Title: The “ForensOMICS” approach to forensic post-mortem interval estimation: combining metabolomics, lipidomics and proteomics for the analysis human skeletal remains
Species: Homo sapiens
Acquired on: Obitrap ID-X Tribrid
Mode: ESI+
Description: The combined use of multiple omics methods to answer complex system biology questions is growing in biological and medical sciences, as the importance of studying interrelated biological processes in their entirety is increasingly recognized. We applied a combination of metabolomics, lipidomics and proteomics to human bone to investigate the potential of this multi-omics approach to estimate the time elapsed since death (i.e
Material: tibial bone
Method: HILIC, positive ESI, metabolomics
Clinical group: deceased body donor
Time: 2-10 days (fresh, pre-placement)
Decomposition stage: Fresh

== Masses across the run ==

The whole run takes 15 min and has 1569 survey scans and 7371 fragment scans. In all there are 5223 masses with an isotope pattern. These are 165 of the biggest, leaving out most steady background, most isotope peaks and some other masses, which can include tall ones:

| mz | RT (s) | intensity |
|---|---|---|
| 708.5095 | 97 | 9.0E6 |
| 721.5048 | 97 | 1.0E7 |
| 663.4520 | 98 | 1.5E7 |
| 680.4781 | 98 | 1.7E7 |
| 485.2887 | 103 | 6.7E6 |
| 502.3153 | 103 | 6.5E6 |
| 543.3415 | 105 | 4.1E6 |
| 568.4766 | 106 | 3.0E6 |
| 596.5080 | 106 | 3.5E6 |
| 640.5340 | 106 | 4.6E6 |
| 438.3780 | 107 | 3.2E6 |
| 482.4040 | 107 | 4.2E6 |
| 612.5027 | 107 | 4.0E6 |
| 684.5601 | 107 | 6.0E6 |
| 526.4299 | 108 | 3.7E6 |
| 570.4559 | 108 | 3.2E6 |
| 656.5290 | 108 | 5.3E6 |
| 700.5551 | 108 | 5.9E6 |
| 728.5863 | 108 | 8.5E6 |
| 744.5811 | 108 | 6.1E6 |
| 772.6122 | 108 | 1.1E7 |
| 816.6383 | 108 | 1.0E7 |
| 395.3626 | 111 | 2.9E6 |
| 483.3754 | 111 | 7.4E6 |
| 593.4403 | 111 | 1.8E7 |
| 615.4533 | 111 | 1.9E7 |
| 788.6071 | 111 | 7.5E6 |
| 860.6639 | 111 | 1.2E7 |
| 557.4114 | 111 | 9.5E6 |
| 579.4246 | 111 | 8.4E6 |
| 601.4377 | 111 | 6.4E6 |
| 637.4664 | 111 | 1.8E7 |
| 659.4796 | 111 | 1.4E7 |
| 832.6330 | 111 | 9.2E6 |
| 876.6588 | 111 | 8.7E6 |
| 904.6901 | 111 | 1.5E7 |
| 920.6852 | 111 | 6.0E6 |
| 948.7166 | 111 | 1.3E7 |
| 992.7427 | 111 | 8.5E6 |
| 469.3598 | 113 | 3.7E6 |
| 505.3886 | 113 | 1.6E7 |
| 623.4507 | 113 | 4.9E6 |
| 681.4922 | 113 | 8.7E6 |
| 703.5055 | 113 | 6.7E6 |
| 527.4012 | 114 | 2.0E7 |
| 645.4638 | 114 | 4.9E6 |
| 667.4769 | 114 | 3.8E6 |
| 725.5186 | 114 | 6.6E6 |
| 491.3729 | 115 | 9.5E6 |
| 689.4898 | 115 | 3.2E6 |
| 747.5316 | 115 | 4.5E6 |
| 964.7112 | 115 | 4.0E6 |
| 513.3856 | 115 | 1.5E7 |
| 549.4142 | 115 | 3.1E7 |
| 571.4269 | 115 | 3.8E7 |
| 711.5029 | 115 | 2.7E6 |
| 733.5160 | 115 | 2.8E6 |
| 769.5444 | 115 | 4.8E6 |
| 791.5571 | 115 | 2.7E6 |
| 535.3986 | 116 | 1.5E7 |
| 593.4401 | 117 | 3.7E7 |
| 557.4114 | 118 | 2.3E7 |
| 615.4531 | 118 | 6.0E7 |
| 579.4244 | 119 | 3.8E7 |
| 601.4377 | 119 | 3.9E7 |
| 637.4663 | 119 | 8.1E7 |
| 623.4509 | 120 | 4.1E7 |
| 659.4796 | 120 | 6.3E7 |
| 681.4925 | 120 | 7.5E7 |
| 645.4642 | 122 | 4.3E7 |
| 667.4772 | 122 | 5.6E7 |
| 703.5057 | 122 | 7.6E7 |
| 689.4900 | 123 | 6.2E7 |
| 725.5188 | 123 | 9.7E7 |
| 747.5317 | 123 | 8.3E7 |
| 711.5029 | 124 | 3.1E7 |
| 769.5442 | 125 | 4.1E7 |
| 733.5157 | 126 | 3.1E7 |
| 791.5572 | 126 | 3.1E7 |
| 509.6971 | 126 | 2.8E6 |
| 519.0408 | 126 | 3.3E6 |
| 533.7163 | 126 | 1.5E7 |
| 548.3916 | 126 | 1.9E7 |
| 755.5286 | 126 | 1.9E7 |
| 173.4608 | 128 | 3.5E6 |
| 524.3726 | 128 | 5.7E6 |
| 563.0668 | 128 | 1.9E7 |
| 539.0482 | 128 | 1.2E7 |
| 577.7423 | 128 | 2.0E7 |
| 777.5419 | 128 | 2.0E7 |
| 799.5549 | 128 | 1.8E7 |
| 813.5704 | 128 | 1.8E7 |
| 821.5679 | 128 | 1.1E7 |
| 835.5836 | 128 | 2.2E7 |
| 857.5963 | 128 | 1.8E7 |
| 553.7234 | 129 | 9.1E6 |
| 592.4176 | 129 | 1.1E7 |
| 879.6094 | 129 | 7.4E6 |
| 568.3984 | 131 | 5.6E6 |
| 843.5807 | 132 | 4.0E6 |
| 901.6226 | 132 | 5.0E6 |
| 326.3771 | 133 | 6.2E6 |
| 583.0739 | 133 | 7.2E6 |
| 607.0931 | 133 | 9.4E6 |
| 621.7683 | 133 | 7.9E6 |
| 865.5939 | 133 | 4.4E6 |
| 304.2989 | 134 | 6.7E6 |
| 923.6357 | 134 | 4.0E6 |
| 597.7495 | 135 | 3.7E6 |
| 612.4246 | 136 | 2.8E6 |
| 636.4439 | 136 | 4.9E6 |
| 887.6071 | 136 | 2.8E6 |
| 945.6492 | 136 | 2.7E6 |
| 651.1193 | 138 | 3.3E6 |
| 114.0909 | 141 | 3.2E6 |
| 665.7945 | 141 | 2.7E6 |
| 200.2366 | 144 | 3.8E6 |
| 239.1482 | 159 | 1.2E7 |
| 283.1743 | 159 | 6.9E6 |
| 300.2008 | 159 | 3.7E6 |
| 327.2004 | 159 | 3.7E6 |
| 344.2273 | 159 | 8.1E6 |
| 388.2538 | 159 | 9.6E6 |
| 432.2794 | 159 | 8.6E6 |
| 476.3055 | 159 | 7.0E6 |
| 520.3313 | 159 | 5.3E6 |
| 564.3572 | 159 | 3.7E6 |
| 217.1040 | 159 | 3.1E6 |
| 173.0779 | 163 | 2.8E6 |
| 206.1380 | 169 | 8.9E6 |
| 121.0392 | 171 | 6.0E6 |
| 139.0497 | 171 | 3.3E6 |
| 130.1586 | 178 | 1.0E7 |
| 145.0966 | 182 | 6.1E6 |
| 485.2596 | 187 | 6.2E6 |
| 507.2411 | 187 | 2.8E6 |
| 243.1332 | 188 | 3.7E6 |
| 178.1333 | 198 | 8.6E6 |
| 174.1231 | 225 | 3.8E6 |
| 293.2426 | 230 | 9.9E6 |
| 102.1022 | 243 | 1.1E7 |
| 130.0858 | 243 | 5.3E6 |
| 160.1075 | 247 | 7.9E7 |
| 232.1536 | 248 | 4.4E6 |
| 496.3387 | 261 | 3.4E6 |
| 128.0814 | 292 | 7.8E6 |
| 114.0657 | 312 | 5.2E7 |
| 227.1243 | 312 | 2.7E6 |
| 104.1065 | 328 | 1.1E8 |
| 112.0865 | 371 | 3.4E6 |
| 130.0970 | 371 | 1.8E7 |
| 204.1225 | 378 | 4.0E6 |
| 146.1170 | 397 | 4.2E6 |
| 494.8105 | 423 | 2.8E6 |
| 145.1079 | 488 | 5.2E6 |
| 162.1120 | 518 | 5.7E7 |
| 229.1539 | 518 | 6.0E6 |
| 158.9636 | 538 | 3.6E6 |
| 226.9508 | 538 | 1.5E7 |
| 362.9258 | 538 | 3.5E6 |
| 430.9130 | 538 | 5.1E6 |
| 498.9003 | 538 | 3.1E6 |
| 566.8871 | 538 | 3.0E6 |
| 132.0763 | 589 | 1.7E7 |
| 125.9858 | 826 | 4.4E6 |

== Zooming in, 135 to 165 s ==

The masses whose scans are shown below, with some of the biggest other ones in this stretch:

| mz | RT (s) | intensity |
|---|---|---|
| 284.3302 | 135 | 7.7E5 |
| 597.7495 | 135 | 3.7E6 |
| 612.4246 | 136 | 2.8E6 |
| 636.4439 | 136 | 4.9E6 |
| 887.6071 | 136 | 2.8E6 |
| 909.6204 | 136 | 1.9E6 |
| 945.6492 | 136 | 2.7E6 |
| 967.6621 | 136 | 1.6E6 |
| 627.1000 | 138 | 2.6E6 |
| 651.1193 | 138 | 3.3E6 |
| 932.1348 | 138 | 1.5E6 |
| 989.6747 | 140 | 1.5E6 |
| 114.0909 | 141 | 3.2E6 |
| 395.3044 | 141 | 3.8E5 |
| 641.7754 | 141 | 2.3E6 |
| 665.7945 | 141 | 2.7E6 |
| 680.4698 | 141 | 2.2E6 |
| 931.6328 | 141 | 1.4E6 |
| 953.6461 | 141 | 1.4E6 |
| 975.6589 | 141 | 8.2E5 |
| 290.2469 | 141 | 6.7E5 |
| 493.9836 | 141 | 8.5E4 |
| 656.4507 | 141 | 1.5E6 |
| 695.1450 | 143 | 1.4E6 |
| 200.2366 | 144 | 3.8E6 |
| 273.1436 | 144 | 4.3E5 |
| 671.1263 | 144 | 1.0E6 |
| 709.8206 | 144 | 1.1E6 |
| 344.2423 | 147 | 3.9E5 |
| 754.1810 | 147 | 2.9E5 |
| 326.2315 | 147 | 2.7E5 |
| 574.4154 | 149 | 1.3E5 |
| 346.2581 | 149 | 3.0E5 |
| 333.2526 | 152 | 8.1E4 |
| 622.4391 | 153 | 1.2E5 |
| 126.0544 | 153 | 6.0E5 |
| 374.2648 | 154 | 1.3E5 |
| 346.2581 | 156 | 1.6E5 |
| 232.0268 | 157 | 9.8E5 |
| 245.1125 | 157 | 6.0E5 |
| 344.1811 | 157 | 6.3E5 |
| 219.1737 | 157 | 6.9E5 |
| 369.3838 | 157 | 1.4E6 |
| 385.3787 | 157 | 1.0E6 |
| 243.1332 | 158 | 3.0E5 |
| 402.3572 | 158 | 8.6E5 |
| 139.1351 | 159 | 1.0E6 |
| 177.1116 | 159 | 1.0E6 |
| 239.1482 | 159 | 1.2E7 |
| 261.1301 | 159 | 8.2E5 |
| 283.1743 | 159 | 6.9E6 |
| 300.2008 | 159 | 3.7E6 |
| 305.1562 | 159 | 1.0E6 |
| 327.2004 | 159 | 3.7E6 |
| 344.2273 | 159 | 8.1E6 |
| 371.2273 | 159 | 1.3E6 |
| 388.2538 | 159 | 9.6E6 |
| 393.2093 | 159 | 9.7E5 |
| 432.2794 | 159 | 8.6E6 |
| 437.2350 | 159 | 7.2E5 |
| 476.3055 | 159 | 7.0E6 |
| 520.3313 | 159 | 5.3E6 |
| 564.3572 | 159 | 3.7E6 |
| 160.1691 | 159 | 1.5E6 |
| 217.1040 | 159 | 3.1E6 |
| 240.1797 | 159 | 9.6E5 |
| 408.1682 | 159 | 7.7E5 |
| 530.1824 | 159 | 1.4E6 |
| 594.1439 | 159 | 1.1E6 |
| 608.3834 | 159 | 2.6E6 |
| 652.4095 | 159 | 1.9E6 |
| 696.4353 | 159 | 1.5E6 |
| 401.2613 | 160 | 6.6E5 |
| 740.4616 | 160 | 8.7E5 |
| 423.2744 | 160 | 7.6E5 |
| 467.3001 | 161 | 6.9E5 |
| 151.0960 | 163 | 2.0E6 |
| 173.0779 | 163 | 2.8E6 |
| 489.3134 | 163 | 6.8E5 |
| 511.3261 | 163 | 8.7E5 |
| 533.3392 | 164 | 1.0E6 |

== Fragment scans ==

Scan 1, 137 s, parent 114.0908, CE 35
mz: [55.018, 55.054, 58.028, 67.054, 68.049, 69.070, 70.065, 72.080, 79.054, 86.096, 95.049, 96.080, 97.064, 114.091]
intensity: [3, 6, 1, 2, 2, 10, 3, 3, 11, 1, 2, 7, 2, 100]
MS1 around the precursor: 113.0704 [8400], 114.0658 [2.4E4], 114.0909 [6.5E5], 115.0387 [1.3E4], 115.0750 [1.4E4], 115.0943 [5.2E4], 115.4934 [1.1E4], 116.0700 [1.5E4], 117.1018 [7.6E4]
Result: Ion formula C6H12NO+; adduct and structure open. Confidence 1.00.

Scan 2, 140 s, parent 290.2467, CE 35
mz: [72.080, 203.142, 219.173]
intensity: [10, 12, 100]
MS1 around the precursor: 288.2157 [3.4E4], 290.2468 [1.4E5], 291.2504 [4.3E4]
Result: Ion formula C19H32NO+; adduct and structure open. Confidence 0.99.

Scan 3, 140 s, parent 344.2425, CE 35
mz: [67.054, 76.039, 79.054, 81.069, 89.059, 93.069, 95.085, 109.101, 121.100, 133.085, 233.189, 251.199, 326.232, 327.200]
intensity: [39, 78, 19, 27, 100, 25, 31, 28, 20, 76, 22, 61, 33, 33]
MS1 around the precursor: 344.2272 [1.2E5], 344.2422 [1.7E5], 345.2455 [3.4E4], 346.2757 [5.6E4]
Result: Fragments: 251.199 C16H27O2+, 76.039 C2H6NO2+. Ion C18H34NO5+, likely [M+H]+ of C18H33NO5; structure open. Confidence 0.84.
Chance of each structure for C18H33NO5 [M+H]+:
  O=C(O)CNC(=O)CCCCCCCCC(=O)CCCCCCO (in silico) 18%
  something else 82%

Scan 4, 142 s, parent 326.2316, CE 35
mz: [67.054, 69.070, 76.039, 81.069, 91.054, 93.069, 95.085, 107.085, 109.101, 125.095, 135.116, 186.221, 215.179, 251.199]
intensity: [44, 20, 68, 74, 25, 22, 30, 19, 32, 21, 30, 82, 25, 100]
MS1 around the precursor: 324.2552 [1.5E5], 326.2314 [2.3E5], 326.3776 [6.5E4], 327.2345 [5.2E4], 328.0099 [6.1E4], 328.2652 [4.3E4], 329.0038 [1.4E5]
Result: Appears at about the same time as scan 3, and together they fit one molecule, C18H33NO5, as [M+H]+ there and [M+H-H2O]+ here. Going by this scan only: Tentatively the lipid FA 16:2;O amide of glycine (C18H31NO4, [M+H]+). Confidence 0.51.

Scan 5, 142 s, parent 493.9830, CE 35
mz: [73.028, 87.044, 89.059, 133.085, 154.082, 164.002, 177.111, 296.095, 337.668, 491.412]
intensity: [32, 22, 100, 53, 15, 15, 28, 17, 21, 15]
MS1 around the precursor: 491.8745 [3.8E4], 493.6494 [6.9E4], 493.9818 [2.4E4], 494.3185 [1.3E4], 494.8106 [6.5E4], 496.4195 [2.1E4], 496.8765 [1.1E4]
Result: Not annotated. The spectrum may be mixed.

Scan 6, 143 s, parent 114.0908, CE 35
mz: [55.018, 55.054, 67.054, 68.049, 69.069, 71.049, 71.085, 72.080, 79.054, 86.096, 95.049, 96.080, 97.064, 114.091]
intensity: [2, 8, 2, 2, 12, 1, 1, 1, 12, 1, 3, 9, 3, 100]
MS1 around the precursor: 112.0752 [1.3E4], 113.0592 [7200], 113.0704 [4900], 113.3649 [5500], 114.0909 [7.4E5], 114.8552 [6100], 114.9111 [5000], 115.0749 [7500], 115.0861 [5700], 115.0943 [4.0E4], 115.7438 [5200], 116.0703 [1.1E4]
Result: Ion formula C6H12NO+; adduct and structure open. Confidence 1.00.

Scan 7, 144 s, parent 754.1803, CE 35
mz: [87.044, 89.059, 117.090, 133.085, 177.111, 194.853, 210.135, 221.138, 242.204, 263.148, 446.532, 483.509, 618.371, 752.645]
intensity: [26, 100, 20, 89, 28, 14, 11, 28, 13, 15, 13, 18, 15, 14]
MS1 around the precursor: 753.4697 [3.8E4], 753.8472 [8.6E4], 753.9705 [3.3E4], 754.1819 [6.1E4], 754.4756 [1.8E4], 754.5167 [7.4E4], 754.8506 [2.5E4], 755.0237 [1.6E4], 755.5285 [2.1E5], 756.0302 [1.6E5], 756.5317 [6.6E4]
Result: Not annotated. The spectrum may be mixed.

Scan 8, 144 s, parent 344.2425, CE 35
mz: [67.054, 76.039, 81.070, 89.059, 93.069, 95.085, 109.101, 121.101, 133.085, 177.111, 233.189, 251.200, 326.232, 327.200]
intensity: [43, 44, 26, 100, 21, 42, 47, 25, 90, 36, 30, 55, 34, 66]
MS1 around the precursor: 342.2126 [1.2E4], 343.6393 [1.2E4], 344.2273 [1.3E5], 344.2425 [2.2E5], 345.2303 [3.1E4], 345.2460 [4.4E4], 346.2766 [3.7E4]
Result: Ion C18H34NO5+, likely [M+H]+ of C18H33NO5; structure open. Confidence 0.86. Class: Carboxylic acids and derivatives.
Chance of each structure for C18H33NO5 [M+H]+:
  O=C(O)CNC(=O)CCCCCCCCC(=O)CCCCCCO (in silico) 18%
  something else 82%

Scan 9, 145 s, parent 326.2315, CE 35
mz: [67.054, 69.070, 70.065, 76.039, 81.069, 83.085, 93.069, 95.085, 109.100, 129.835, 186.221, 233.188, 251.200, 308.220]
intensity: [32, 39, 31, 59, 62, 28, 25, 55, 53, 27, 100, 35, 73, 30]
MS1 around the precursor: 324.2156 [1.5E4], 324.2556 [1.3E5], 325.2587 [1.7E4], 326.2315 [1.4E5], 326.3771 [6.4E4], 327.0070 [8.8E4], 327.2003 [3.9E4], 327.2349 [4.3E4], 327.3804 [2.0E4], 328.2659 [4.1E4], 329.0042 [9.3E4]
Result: Elutes with scan 3, and the two masses fit one molecule, C18H33NO5, as [M+H]+ there and [M+H-H2O]+ here. The ion is then C18H32NO4+.

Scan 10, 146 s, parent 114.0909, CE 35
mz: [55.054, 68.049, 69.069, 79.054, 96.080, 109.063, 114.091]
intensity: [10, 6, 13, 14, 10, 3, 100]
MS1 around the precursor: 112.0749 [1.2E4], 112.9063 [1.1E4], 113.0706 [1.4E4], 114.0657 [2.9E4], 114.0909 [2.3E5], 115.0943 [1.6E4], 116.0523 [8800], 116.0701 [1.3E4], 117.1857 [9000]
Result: Ion formula C6H12NO+; adduct and structure open. Confidence 1.00.

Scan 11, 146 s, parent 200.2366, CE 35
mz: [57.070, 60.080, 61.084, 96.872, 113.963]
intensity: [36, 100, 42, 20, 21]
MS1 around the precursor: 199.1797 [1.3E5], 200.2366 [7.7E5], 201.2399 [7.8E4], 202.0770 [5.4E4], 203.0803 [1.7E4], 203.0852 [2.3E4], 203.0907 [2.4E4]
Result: Ion formula C13H30N+; adduct and structure open. Confidence 1.00. Class: Organonitrogen compounds.

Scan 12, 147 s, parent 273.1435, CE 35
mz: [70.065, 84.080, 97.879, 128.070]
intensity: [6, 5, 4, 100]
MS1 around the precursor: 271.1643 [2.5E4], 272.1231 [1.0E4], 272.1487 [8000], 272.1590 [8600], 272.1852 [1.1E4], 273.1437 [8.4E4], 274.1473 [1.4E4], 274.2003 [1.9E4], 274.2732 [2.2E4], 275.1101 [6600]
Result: Ion C12H21N2O5+, likely [M+H]+ of C12H20N2O5; structure open. Confidence 0.96. Class: Carboxylic acids and derivatives.
Chance of each structure for C12H20N2O5 [M+H]+:
  COC(=O)N1CCCC1C(=O)NC(C(=O)O)C(C)C (in silico) 22%
  something else 78%

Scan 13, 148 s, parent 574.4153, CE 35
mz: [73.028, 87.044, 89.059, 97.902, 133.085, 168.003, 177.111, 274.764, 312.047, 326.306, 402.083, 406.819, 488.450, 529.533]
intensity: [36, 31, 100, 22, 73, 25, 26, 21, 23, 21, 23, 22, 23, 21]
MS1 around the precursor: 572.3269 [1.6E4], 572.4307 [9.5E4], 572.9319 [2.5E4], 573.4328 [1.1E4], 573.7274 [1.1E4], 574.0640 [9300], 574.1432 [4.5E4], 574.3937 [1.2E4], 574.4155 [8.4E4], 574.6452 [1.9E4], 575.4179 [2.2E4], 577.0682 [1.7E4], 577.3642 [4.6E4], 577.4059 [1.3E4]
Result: No annotation. The spectrum may be mixed.

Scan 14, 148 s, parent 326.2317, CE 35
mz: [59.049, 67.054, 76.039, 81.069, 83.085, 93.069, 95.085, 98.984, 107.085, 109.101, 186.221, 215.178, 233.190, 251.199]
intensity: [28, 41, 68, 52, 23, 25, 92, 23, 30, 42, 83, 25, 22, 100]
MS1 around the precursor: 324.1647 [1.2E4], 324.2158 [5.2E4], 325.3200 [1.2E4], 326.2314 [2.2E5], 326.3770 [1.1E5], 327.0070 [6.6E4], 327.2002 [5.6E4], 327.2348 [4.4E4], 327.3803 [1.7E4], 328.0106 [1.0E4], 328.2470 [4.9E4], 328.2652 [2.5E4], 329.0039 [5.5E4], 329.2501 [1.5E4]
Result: Appears at about the same time as scan 3, and the two masses fit one molecule, C18H33NO5, as [M+H]+ there and [M+H-H2O]+ here. Without that clue: Tentatively the lipid FA 16:2;O amide of glycine (C18H31NO4, [M+H]+). Confidence 0.52.

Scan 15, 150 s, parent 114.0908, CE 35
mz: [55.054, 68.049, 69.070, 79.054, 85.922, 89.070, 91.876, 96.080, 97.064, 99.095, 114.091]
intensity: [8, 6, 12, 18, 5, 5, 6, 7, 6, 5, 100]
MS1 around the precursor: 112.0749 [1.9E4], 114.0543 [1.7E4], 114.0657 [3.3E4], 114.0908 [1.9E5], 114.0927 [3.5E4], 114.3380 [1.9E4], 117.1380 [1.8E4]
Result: Ion formula C6H12NO+; adduct and structure open. Confidence 1.00.

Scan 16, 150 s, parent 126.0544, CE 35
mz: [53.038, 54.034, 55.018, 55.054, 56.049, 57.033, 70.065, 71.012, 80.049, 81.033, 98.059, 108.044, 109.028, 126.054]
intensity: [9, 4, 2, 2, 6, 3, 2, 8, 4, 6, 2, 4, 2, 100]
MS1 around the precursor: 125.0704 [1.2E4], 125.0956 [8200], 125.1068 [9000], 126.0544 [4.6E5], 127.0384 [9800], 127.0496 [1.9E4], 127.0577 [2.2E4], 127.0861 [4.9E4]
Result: Ion formula C6H8NO2+; adduct and structure open. Confidence 1.00.

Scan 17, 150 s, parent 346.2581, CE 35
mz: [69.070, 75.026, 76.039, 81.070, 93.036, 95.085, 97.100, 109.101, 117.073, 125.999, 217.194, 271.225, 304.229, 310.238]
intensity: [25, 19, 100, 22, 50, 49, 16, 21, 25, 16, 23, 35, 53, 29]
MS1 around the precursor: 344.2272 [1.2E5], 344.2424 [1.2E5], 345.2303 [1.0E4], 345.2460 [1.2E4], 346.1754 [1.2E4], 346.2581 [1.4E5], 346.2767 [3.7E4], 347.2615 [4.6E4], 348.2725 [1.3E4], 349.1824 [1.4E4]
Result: Fragment formulas: 95.085 C7H11+, 76.039 C2H6NO2+. Ion formula C18H36NO5+; adduct and structure open. Confidence 0.92.

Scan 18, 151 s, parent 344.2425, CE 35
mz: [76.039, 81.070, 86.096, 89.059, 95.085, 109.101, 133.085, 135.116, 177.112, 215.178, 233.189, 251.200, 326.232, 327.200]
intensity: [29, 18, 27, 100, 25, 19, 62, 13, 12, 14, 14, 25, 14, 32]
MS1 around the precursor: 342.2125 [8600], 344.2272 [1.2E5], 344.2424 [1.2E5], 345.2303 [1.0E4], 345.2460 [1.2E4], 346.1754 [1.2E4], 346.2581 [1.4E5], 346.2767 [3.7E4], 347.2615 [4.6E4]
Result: Peaks explained: 86.096 C5H12N+, 76.039 C2H6NO2+. Ion C18H34NO5+, likely [M+H]+ of C18H33NO5; structure open. Confidence 0.85. The spectrum may be mixed.
Chance of each structure for C18H33NO5 [M+H]+:
  O=C(O)CNC(=O)CCCCCCCCC(=O)CCCCCCO (in silico) 18%
  something else 82%

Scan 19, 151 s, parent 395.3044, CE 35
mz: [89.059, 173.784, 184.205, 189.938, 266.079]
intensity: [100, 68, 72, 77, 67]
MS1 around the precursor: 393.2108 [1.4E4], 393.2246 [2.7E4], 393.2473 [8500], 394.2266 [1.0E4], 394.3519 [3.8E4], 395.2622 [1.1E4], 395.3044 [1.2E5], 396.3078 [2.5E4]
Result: Tentative composition C26H39N2O+. This ion alone may not settle the call. Some main peaks are unassigned, so the spectrum may be mixed.

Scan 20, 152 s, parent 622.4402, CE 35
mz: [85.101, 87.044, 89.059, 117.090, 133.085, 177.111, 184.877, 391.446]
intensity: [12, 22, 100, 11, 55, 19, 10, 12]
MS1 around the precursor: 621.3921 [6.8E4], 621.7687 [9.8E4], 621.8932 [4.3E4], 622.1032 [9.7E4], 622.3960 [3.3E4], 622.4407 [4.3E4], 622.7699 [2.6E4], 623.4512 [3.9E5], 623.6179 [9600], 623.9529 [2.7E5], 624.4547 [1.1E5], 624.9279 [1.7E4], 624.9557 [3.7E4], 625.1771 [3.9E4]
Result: Candidate ion formulas, none certain: C32H65NO8P+, score 0.12. The spectrum may be mixed.

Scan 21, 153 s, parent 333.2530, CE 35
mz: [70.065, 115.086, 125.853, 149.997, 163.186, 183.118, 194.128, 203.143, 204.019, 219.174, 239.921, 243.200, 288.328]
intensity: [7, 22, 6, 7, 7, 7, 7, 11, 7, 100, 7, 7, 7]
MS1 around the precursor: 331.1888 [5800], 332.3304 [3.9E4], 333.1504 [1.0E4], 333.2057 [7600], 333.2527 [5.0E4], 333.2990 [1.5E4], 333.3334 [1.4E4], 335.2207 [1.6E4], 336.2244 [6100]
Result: Tentative composition C20H33N2O2+. A better scan would help confirm this. Confidence 0.69.

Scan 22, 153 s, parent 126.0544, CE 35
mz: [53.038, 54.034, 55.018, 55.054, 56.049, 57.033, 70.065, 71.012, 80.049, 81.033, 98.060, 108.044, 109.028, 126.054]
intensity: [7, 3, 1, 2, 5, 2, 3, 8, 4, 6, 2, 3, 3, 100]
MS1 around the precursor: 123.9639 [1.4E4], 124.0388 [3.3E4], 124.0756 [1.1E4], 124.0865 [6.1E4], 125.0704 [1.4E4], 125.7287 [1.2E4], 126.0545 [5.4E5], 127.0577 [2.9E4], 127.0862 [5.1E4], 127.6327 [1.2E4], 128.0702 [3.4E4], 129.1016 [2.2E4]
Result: Assigned product ions: 81.033 C5H5O+, 71.012 C3H3O2+, 53.038 C4H5+. Ion formula C6H8NO2+; adduct and structure open. Confidence 1.00.

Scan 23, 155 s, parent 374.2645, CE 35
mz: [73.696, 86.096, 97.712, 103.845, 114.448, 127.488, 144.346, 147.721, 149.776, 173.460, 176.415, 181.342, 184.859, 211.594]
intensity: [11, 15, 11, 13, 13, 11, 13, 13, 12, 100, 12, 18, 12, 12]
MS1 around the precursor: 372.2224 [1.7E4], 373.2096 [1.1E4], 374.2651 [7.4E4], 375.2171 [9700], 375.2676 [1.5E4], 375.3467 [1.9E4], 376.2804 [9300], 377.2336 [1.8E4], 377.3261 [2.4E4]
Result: Tentative composition C21H37NNaO3+. This ion alone may not settle the call. Some main peaks are unassigned, so the spectrum may be mixed.

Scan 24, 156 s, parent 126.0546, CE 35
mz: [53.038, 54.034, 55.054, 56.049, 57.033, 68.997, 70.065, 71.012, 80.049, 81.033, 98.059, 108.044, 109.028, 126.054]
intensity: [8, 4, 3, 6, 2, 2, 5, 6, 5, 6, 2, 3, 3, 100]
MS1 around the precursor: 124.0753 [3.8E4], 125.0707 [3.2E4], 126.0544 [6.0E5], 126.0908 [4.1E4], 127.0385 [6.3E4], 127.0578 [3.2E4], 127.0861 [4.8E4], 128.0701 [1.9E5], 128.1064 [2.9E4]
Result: Ion formula C6H8NO2+; adduct and structure open. Confidence 1.00.

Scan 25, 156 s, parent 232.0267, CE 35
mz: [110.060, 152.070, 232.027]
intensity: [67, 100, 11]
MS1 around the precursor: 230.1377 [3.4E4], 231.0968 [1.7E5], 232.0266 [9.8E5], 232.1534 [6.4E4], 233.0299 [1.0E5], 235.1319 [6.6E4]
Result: [M+H]+ of Paracetamol sulfate (C8H9NO5S); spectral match. CC(=O)Nc1ccc(OS(=O)(=O)O)cc1 A positional isomer or stereoisomer could give the same spectrum. Class: Organic acids and derivatives > Organic sulfuric acids and derivatives.

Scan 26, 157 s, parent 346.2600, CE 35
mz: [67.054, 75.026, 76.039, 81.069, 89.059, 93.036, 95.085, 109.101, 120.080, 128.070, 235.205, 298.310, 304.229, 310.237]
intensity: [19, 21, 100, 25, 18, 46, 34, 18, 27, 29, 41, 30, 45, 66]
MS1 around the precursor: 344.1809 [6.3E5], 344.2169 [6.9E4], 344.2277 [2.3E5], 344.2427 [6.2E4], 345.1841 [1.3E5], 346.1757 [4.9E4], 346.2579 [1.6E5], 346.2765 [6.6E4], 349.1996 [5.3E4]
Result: Unknown.

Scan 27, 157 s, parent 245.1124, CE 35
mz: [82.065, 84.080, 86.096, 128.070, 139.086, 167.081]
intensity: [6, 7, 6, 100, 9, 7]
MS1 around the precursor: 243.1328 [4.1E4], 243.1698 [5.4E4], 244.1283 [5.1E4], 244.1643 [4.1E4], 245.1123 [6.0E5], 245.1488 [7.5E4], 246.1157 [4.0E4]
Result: Ion C10H17N2O5+, likely [M+H]+ of C10H16N2O5; structure open. Confidence 0.97. Class: Carboxylic acids and derivatives.

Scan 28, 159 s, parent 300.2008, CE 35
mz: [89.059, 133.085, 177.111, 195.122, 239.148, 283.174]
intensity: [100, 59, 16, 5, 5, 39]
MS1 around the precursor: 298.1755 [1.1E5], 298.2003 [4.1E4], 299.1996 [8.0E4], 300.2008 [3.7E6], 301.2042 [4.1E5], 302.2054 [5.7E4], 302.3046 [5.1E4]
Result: [M+NH4]+ of C12H26O7: Hexaethylene glycol, OCCOCCOCCOCCOCCOCCO. Confidence 0.95. Class: Organooxygen compounds.
Chance of each structure for C12H26O7 [M+NH4]+:
  Hexaethylene glycol, OCCOCCOCCOCCOCCOCCO 95%
  something else 5%

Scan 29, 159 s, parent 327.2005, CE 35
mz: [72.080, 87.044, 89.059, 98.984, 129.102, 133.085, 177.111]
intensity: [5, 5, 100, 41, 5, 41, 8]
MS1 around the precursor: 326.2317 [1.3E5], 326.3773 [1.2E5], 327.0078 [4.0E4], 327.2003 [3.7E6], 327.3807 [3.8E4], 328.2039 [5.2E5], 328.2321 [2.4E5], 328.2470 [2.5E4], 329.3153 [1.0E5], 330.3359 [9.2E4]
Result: [M+H]+ of C14H30O8: heptaethylene glycol, OCCOCCOCCOCCOCCOCCOCCO. Confidence 0.95. Class: Organooxygen compounds.
Chance of each structure for C14H30O8 [M+H]+:
  heptaethylene glycol, OCCOCCOCCOCCOCCOCCOCCO 95%
  something else 5%

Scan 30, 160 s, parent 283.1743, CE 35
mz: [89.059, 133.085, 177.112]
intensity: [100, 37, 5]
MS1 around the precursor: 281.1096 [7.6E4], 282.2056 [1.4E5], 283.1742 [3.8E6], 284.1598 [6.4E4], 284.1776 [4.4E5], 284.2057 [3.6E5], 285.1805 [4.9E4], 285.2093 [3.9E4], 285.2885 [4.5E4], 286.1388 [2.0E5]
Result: Elutes with scan 28, and the two masses fit one molecule, C12H26O7, as [M+NH4]+ there and [M+H]+ here. The ion is then C12H27O7+.

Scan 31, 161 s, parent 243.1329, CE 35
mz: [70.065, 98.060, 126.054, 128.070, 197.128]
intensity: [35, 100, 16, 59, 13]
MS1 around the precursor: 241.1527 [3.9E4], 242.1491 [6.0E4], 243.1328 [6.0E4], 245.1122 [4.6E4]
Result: Assigned product ions: 128.070 C6H10NO2+, 98.060 C5H8NO+, 70.065 C4H8N+. Ion C11H19N2O4+, likely [M+H]+ of C11H18N2O4; structure open. Confidence 0.96. Class: Carboxylic acids and derivatives.
Chance of each structure for C11H18N2O4 [M+H]+:
  CC(C)C(NC(=O)CN1CCCC1=O)C(=O)O 8%
  CC(C)C(NC(=O)C1CCCN1C=O)C(=O)O (in silico) 5%
  something else 87%

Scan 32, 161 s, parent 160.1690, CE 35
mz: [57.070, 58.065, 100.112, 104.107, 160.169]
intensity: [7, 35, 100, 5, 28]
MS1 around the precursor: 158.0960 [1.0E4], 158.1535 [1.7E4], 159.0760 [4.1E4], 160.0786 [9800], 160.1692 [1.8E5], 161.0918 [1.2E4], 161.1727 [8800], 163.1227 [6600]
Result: Assigned product ions: 100.112 C6H14N+, 58.065 C3H8N+. Ion C9H22NO+, likely [M+H]+ of C9H21NO; structure open. Confidence 0.98.
Chance of each structure for C9H21NO [M+H]+:
  4-[butyl(methyl)amino]butan-2-ol, CCCCN(C)CCC(C)O (in silico) 15%
  something else 85%

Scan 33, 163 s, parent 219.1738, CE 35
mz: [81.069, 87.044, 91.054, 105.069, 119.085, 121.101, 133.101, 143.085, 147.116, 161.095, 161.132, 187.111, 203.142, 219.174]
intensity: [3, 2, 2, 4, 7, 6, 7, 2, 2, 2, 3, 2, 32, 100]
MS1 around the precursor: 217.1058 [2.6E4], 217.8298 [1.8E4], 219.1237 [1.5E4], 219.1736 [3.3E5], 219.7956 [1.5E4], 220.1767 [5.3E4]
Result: Assigned ions: 203.142 C14H19O+, 133.101 C10H13+, 121.101 C9H13+, 119.085 C9H11+. Ion formula C15H23O+; adduct and structure open. Confidence 1.00. Class: Benzene and substituted derivatives. May be an in-source fragment.

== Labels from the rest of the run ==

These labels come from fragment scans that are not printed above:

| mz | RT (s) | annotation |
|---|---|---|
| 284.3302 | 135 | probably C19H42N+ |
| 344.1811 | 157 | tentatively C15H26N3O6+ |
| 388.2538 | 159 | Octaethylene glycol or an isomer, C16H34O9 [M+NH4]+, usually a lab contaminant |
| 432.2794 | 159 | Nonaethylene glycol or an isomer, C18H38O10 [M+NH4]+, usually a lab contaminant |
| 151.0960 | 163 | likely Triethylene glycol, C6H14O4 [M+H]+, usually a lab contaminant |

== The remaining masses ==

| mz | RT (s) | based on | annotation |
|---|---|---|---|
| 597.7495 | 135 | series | probably an ethoxylated polymer, one of a series with steps of C2H4O |
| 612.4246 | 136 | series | probably an ethoxylated polymer, one of a series with steps of C2H4O |
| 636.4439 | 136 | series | probably an ethoxylated polymer, one of a series with steps of C2H4O |
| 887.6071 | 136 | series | probably an ethoxylated polymer, one of a series with steps of C2H4O |
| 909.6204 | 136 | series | probably an ethoxylated polymer, one of a series with steps of C2H4O |
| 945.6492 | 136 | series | probably an ethoxylated polymer, one of a series with steps of C2H4O |
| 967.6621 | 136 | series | probably an ethoxylated polymer, one of a series with steps of C2H4O |
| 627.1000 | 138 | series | probably an ethoxylated polymer, one of a series with steps of C2H4O |
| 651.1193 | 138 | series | probably an ethoxylated polymer, one of a series with steps of C2H4O |
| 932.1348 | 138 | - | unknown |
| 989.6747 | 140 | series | probably an ethoxylated polymer, one of a series with steps of C2H4O |
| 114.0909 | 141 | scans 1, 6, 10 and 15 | C6H12NO+ |
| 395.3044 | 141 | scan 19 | tentatively C26H39N2O+ (the spectrum may be mixed) |
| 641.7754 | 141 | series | probably an ethoxylated polymer, one of a series with steps of C2H4O |
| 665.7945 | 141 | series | probably an ethoxylated polymer, one of a series with steps of C2H4O |
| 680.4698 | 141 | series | probably an ethoxylated polymer, one of a series with steps of C2H4O |
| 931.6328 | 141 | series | probably an ethoxylated polymer, one of a series with steps of C2H4O |
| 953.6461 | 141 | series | probably an ethoxylated polymer, one of a series with steps of C2H4O |
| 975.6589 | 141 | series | probably an ethoxylated polymer, one of a series with steps of C2H4O |
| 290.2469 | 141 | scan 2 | C19H32NO+ |
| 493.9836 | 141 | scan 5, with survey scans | probably an isotope peak of 493.6493 |
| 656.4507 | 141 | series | probably an ethoxylated polymer, one of a series with steps of C2H4O |
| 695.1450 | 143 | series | probably an ethoxylated polymer, one of a series with steps of C2H4O |
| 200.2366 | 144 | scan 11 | C13H30N+ |
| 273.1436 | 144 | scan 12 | probably C12H20N2O5 [M+H]+ |
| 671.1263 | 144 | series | probably an ethoxylated polymer, one of a series with steps of C2H4O |
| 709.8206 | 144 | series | probably an ethoxylated polymer, one of a series with steps of C2H4O |
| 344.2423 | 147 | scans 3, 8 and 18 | probably C18H33NO5 [M+H]+ |
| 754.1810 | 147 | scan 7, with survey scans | probably an isotope peak of 753.8466 |
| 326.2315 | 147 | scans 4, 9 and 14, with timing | tentatively FA 16:2;O amide of glycine, C18H31NO4 [M+H]+, though it may just be [M+H-H2O]+ of the molecule that gives 344.2423 (C18H33NO5) |
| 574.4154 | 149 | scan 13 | unknown |
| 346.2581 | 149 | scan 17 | C18H36NO5+ |
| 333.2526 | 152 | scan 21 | tentatively C20H33N2O2+ |
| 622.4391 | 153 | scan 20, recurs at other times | unknown (perhaps background, or a peak's tail) |
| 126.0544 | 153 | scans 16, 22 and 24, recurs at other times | C6H8NO2+ (perhaps background, or a peak's tail) |
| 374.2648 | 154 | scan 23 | tentatively C21H37NNaO3+ (the spectrum may be mixed) |
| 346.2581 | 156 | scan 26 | unknown |
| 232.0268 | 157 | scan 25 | putatively Paracetamol sulfate, C8H9NO5S [M+H]+ |
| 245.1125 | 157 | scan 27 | probably C10H16N2O5 [M+H]+ |
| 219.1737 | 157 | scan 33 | C15H23O+ |
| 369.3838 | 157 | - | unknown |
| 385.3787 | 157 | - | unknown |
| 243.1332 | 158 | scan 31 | probably C11H18N2O4 [M+H]+ |
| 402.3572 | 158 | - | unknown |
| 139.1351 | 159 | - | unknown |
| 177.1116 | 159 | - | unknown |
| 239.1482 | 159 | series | probably an ethoxylated polymer, one of a series with steps of C2H4O |
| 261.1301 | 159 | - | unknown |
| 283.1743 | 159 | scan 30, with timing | probably [M+H]+ of the molecule that gives 300.2008 (Hexaethylene glycol), usually a lab contaminant |
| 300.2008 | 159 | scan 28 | Hexaethylene glycol, C12H26O7 [M+NH4]+, usually a lab contaminant |
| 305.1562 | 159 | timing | probably [M+Na]+ of the molecule that gives 300.2008 (Hexaethylene glycol), usually a lab contaminant |
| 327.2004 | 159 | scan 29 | heptaethylene glycol, C14H30O8 [M+H]+, usually a lab contaminant |
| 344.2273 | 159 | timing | probably [M+NH4]+ of the molecule that gives 327.2004 (heptaethylene glycol), usually a lab contaminant |
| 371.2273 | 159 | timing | probably [M+H]+ of the molecule that gives 388.2538 (Octaethylene glycol or an isomer), usually a lab contaminant |
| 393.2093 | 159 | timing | probably [M+Na]+ of the molecule that gives 388.2538 (Octaethylene glycol or an isomer), usually a lab contaminant |
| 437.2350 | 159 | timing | probably [M+Na]+ of the molecule that gives 432.2794 (Nonaethylene glycol or an isomer), usually a lab contaminant |
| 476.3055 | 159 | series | probably an ethoxylated polymer, one of a series with steps of C2H4O |
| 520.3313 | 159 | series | probably an ethoxylated polymer, one of a series with steps of C2H4O |
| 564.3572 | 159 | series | probably an ethoxylated polymer, one of a series with steps of C2H4O |
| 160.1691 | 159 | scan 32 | probably C9H21NO [M+H]+ |
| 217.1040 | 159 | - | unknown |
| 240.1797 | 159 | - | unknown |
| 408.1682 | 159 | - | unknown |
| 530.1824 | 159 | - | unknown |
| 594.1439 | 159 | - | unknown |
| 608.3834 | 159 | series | probably an ethoxylated polymer, one of a series with steps of C2H4O |
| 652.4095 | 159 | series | probably an ethoxylated polymer, one of a series with steps of C2H4O |
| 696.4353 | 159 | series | probably an ethoxylated polymer, one of a series with steps of C2H4O |
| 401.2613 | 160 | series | probably an ethoxylated polymer, one of a series with steps of C2H4O |
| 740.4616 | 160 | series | probably an ethoxylated polymer, one of a series with steps of C2H4O |
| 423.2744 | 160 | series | probably an ethoxylated polymer, one of a series with steps of C2H4O |
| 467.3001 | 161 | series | probably an ethoxylated polymer, one of a series with steps of C2H4O |
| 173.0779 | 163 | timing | probably [M+Na]+ of the molecule that gives 151.0960 (likely Triethylene glycol), usually a lab contaminant |
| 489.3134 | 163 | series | probably an ethoxylated polymer, one of a series with steps of C2H4O |
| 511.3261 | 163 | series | probably an ethoxylated polymer, one of a series with steps of C2H4O |
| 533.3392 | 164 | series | probably an ethoxylated polymer, one of a series with steps of C2H4O |

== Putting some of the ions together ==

- At 159 s, 3 masses probably come from one molecule, Hexaethylene glycol (C12H26O7), usually a lab contaminant: 300.2008 [M+NH4]+, 283.1743 [M+H]+ and 305.1562 [M+Na]+.
- At 159 s, 2 masses probably come from one molecule, heptaethylene glycol (C14H30O8), usually a lab contaminant: 327.2004 [M+H]+ and 344.2273 [M+NH4]+.
- At 159 s, 3 masses probably come from one molecule, Octaethylene glycol or an isomer (C16H34O9), usually a lab contaminant: 388.2538 [M+NH4]+, 371.2273 [M+H]+ and 393.2093 [M+Na]+.
- At 159 s, 2 masses probably come from one molecule, Nonaethylene glycol or an isomer (C18H38O10), usually a lab contaminant: 432.2794 [M+NH4]+ and 437.2350 [M+Na]+.
- At 163 s, 2 masses probably come from one molecule, likely Triethylene glycol (C6H14O4), usually a lab contaminant: 151.0960 [M+H]+ and 173.0779 [M+Na]+.